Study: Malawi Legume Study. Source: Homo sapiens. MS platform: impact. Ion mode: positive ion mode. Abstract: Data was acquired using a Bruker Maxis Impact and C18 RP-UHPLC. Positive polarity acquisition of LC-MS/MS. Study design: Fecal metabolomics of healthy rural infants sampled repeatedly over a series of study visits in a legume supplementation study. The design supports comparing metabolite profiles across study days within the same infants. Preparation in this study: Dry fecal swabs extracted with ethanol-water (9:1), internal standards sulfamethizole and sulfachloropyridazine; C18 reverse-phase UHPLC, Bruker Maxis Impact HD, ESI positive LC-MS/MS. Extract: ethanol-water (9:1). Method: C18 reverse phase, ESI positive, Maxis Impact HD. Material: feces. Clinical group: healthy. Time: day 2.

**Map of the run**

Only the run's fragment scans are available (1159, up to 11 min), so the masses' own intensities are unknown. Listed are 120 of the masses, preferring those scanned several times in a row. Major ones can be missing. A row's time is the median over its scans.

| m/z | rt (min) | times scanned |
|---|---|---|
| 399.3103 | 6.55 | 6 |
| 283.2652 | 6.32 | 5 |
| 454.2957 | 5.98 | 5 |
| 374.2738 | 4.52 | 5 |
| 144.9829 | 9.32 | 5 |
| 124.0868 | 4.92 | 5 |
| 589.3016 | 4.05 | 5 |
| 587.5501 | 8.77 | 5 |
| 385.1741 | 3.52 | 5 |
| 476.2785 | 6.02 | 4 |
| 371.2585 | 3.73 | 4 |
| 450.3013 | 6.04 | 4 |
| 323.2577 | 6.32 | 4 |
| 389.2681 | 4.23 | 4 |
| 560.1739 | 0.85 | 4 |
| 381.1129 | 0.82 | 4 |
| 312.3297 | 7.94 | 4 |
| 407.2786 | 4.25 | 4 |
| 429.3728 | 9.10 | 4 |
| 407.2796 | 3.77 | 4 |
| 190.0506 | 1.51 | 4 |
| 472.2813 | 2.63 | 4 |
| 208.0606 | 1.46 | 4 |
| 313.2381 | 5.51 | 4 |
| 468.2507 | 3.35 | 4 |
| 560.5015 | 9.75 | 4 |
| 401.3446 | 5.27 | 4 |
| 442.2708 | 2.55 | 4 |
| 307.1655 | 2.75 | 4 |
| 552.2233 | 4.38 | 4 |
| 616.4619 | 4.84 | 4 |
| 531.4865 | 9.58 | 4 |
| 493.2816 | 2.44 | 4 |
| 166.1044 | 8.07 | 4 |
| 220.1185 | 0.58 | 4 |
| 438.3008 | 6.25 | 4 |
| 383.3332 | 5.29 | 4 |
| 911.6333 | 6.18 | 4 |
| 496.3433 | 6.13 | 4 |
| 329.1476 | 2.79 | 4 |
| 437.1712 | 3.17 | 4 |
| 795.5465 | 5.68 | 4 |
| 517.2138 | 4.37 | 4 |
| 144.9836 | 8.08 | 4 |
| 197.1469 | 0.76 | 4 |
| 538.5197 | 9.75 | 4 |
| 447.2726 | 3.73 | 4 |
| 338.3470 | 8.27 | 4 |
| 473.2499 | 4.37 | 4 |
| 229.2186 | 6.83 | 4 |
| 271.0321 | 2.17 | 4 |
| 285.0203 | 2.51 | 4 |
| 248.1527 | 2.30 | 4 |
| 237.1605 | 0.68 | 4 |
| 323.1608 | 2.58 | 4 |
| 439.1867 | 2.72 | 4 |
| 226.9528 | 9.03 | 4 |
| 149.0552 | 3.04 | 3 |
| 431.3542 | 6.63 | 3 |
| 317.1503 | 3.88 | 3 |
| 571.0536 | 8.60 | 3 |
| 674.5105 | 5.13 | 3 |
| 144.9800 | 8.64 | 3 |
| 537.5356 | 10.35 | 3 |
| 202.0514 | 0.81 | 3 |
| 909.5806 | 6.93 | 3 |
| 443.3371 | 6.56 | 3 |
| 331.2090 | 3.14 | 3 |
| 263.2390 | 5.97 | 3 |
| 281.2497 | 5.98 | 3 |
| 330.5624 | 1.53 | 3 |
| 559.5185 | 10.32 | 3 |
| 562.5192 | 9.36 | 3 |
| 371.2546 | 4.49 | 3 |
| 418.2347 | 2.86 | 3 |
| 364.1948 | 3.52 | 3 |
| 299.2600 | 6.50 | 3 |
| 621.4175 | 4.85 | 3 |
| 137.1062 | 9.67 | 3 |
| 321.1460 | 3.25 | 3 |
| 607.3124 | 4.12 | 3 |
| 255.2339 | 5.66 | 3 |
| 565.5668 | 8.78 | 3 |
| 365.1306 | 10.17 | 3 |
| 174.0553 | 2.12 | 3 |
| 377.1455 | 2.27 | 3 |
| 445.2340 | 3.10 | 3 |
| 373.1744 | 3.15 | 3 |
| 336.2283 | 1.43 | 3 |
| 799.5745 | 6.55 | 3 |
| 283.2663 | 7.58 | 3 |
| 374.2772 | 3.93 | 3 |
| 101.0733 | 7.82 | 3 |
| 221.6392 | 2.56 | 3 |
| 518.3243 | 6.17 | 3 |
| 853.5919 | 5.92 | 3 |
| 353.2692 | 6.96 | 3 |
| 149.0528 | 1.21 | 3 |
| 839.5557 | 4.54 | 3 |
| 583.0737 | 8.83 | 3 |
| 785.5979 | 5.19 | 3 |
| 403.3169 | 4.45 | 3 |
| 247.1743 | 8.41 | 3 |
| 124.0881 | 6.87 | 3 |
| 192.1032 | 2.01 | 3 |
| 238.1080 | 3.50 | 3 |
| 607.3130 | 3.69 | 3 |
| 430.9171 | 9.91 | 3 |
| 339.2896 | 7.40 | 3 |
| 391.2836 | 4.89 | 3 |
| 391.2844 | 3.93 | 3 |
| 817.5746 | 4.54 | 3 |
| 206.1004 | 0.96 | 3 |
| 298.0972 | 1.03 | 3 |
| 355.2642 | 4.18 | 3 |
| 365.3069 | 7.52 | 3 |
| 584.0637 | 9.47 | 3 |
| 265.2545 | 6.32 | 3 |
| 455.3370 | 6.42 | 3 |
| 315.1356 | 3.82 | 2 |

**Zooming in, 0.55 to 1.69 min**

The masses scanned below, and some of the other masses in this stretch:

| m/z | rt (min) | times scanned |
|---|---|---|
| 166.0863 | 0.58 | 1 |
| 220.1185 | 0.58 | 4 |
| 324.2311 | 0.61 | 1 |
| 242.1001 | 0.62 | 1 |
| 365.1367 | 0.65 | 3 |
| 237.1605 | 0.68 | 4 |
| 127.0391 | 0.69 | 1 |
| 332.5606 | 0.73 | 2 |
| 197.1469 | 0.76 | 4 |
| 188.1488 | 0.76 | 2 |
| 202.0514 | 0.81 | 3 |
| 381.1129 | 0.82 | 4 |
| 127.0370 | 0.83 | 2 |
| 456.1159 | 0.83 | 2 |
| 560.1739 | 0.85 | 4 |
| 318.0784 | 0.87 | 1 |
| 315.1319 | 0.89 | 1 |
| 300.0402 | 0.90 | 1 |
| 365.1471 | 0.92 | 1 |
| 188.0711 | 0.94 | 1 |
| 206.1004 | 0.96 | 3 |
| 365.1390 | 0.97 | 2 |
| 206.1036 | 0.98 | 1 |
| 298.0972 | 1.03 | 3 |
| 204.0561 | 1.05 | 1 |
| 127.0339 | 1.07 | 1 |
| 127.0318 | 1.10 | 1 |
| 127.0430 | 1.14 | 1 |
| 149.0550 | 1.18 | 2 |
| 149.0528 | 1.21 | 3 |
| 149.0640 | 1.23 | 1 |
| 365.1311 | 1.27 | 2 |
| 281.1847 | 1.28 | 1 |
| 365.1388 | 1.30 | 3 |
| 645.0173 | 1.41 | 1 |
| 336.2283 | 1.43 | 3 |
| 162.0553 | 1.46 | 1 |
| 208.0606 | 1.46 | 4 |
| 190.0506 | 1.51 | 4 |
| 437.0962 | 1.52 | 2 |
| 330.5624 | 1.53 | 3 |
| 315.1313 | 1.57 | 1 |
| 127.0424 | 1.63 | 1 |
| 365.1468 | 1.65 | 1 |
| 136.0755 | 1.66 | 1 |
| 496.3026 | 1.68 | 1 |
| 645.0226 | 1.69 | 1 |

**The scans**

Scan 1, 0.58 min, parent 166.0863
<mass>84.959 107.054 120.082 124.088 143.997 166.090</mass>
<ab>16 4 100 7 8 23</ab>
Ion C9H12NO2+, likely [M+H]+ of C9H11NO2; structure open. A better scan would help confirm this. Confidence 0.74.
Chance of each structure:
Cinnamic acid, O=C(O)C=Cc1ccccc1 as [M+NH4]+, p=0.11
Phenylalanine, NC(Cc1ccccc1)C(=O)O as [M+H]+, p=0.05
something else, p=0.84
Peak formulas, by exact mass:
120.082 C8H10N+ (CH2O2 lost)

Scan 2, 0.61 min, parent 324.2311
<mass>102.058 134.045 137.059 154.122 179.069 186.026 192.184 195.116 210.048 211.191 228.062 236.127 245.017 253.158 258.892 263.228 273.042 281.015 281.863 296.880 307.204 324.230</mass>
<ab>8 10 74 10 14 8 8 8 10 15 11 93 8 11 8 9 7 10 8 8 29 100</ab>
Tentative composition C17H30N3O3+. A better scan would help confirm this. Confidence 0.68.
Peak formulas, by exact mass:
324.230 C17H30N3O3+ precursor
307.204 C17H27N2O3+ (NH3 lost)
236.127 C13H18NO3+ (C4H12N2 lost)
195.116 C15H15+
179.069 C10H11O3+ (C7H19N3 lost)
154.122 C9H16NO+ (C8H14N2O2 lost)
137.059 C8H9O2+ (C9H21N3O lost)

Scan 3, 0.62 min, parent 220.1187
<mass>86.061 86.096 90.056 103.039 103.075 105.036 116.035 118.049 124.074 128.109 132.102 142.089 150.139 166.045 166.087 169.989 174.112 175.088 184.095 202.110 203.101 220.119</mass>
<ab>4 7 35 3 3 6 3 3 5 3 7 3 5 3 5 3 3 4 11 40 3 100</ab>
[M+H]+ of C9H17NO5; best candidate, uncertain: pantothenic acid, CC(C)(CO)C(O)C(=O)NCCC(=O)O.

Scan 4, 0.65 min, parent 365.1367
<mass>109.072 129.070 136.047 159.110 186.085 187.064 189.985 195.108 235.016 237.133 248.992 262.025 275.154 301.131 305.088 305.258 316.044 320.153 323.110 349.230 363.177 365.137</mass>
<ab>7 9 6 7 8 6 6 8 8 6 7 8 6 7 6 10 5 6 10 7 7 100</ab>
Tentative composition C20H22NaO5+. This ion alone may not settle the call.

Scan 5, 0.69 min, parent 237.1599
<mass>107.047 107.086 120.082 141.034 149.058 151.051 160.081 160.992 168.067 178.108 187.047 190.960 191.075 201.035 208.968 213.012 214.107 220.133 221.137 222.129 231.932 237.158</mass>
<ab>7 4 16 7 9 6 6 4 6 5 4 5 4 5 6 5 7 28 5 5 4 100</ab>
Tentative composition C13H21N2O2+.

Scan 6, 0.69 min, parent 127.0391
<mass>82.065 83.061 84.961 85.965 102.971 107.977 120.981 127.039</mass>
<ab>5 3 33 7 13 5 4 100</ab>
Tentative composition C6H7O3+. A better scan would help confirm this.

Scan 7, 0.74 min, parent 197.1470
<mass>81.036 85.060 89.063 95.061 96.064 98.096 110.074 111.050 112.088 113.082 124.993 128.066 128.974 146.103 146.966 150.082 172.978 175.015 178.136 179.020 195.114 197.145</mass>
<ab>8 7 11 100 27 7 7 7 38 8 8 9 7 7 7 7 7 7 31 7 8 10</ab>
No confident formula. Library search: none.

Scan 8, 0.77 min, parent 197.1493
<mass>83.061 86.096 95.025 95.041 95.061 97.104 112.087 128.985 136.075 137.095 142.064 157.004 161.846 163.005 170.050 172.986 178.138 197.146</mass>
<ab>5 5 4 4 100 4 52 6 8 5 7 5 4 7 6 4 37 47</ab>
No confident formula. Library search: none.

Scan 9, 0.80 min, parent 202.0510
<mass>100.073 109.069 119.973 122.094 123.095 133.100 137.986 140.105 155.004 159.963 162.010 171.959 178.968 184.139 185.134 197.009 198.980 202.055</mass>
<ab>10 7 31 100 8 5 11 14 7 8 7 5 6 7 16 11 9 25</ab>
[M+Na]+ of C6H13NO3S, probably Cyclamate, O=S(=O)(O)NC1CCCCC1. A better scan would help confirm this. Confidence 0.73.
Chance of each structure for C6H13NO3S [M+Na]+:
Cyclamate, O=S(=O)(O)NC1CCCCC1, p=0.73
something else, p=0.27
Peak formulas, by exact mass:
122.094 C6H13NNa+ (SO3 lost)

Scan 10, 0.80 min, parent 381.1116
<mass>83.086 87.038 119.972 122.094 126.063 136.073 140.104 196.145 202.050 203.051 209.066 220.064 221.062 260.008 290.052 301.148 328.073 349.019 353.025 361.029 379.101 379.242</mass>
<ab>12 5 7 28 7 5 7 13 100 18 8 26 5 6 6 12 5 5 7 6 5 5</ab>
Appears at about the same time as scan 9, and together they fit one molecule, C6H13NO3S, as [M+Na]+ there and [2M+Na]+ here. Going by this scan only: Tentative composition C17H21N2O6S+. Confidence 0.61.
Peak formulas, by exact mass:
221.062 C12H13O2S+ (C5H8N2O4 lost)
220.064 C8H14NO4S+ (C9H7NO2 lost)
202.050 C11H8NO3+ (C6H13NO3S lost)
83.086 C6H11+

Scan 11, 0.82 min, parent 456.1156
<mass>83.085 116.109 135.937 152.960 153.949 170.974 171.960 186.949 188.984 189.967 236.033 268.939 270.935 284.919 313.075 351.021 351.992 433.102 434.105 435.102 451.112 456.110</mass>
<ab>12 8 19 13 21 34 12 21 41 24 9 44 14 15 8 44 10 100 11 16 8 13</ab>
Small ions: 83.085 C6H11+. No confident formula. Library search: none.

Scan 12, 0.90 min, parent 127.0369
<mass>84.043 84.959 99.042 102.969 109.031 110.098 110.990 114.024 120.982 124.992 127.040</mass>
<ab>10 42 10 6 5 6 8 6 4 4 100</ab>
Reads as inorganic or metal-containing ion. Confidence 0.80.

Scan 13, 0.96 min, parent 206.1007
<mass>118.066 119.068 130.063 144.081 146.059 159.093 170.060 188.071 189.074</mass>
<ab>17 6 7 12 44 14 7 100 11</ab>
Small ions: 144.081 C10H10N+, 118.066 C8H8N+. No confident formula. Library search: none.

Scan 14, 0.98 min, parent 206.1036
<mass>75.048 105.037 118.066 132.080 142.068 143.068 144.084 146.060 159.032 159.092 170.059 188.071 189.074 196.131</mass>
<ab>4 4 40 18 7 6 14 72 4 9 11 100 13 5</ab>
Small ions: 132.080 C9H10N+. No confident formula. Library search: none.

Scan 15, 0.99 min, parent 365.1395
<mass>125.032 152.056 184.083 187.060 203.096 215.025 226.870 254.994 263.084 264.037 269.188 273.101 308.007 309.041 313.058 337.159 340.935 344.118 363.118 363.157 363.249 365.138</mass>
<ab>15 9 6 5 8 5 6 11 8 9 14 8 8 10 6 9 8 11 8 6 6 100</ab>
Tentative composition C20H22NaO5+. This ion alone may not settle the call.

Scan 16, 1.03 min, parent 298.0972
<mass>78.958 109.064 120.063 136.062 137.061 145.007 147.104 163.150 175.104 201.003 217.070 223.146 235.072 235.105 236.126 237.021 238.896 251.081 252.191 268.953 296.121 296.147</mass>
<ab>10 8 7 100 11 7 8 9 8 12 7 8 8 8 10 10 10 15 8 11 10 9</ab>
Tentatively 5'-methylthioadenosine, CSCC1OC(n2cnc3c(N)ncnc32)C(O)C1O or a related isomer (C11H15N5O3S, [M+H]+). Confidence 0.56. Class: 5'-deoxyribonucleosides.
Chance of each structure for C11H15N5O3S [M+H]+:
5'-methylthioadenosine, CSCC1OC(n2cnc3c(N)ncnc32)C(O)C1O, p=0.36
CSC1C(O)C(CO)OC1n1cnc2c(N)ncnc21, p=0.05
something else, p=0.59
Peak formulas, by exact mass:
145.007 C4H5N2O2S+ (C7H11N3O lost)
136.062 C5H6N5+ (C6H10O3S lost)

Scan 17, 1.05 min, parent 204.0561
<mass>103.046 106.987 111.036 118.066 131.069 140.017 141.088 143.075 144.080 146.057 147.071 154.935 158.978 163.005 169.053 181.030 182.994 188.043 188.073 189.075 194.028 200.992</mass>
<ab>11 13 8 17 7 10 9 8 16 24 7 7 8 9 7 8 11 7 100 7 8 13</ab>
Small ions: 144.080 C10H10N+. No confident formula. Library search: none.

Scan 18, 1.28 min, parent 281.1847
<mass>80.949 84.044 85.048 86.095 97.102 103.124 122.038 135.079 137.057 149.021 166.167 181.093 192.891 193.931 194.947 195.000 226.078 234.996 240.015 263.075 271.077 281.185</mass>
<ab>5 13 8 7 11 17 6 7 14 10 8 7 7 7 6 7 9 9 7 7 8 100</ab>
Tentative composition C15H25N2O3+. A better scan would help confirm this.

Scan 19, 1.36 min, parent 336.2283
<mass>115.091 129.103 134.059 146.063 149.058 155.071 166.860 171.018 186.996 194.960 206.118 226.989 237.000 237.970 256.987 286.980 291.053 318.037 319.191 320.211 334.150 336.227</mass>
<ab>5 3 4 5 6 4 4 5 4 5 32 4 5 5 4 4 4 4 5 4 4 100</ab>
Ion formula C18H30N3O3+; adduct and structure open. A better scan would help confirm this.

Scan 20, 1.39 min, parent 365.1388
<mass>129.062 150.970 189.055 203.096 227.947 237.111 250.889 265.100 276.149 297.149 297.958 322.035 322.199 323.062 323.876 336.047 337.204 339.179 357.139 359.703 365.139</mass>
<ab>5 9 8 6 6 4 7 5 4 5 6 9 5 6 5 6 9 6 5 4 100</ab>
Tentative composition C20H22NaO5+. This ion alone may not settle the call.

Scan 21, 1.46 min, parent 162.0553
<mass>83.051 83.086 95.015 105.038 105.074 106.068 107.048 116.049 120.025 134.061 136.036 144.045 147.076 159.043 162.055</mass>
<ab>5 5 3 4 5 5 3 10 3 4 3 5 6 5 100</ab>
Ion formula C9H8NO2+; adduct and structure open. Possibly formed in the source.

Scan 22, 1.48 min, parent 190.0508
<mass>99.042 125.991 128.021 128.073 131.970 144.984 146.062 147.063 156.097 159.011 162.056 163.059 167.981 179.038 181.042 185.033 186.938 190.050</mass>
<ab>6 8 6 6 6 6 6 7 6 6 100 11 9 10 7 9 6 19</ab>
[M+H]+ of C10H7NO3; best candidate, uncertain: Kynurenic acid, O=C(O)c1cc(=O)c2ccccc2[nH]1. A better scan would help confirm this. Confidence 0.63.
Chance of each structure for C10H7NO3 [M+H]+:
Kynurenic acid, O=C(O)c1cc(=O)c2ccccc2[nH]1, p=0.63
something else, p=0.37
Peak formulas, by exact mass:
190.050 C10H8NO3+ precursor
162.056 C9H8NO2+ (CO lost)

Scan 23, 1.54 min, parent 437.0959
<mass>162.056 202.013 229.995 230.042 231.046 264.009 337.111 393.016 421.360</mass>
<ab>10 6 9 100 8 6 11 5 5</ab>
Tentative composition C20H18N2NaO8+. A better scan would help confirm this. Confidence 0.85.
Peak formulas, by exact mass:
230.042 C10H9NNaO4+
229.995 C7H4NO8+
162.056 C9H8NO2+

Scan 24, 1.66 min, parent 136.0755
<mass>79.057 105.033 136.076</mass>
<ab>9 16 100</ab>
Tentative composition C8H10NO+. A better scan would help confirm this. Confidence 0.81.
Peak formulas, by exact mass:
136.076 C8H10NO+ precursor
105.033 C7H5O+ (CH5N lost)

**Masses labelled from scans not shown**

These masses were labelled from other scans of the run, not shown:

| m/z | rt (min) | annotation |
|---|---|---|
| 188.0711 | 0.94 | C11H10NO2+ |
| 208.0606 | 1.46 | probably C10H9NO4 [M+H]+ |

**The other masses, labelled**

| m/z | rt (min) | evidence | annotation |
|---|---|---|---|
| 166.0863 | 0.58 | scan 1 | probably C9H11NO2 [M+H]+ |
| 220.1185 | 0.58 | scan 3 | tentatively pantothenic acid, C9H17NO5 [M+H]+ |
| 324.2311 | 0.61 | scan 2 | tentatively C17H30N3O3+ |
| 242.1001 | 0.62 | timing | probably [M+Na]+ of the molecule that gives 220.1185 (tentatively pantothenic acid) |
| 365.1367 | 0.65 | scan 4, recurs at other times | tentatively C20H22NaO5+ (perhaps background, or a peak's tail) |
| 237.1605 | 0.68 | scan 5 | tentatively C13H21N2O2+ |
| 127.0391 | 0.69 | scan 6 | tentatively C6H7O3+ |
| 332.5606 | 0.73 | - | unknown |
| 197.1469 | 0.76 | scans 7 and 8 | unknown |
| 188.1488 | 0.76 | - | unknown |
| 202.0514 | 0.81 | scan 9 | likely Cyclamate, C6H13NO3S [M+Na]+ |
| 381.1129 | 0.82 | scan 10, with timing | tentatively C17H21N2O6S+, though it may just be [2M+Na]+ of the molecule that gives 202.0514 (likely Cyclamate) |
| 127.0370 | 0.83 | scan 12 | probably an inorganic or metal-containing ion |
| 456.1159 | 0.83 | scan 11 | unknown |
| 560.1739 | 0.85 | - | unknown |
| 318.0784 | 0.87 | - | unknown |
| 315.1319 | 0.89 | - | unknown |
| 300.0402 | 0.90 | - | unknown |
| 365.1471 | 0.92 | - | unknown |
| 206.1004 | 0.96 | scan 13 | unknown |
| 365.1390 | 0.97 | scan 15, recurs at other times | tentatively C20H22NaO5+ (perhaps background, or a peak's tail) |
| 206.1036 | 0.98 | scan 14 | unknown |
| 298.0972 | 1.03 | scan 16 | tentatively 5'-methylthioadenosine or an isomer, C11H15N5O3S [M+H]+ |
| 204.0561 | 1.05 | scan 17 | unknown |
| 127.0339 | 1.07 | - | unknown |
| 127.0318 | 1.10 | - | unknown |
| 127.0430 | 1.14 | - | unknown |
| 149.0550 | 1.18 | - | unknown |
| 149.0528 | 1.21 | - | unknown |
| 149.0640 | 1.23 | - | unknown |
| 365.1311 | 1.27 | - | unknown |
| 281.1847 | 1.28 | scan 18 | tentatively C15H25N2O3+ |
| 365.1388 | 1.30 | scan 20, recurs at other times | tentatively C20H22NaO5+ (perhaps background, or a peak's tail) |
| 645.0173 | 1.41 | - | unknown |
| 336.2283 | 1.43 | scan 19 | probably C18H30N3O3+ |
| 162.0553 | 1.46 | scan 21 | probably C9H8NO2+ |
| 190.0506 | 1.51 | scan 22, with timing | tentatively Kynurenic acid, C10H7NO3 [M+H]+, though it may just be [M+H-H2O]+ of the molecule that gives 208.0606 (C10H9NO4) |
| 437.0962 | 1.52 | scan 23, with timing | probably [2M+Na]+ of the molecule that gives 208.0606 (C10H9NO4) |
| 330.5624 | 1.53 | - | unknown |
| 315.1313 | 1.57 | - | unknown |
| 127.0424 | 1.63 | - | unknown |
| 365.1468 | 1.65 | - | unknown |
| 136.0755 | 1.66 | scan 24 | tentatively C8H10NO+ |
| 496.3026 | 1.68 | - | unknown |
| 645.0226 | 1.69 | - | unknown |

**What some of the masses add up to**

- At 0.58 min, 2 masses probably come from one molecule, tentatively pantothenic acid (C9H17NO5): 220.1185 [M+H]+ and 242.1001 [M+Na]+.
- At 1.46 min, 2 masses probably come from one molecule, C10H9NO4: 208.0606 [M+H]+ and 437.0962 [2M+Na]+.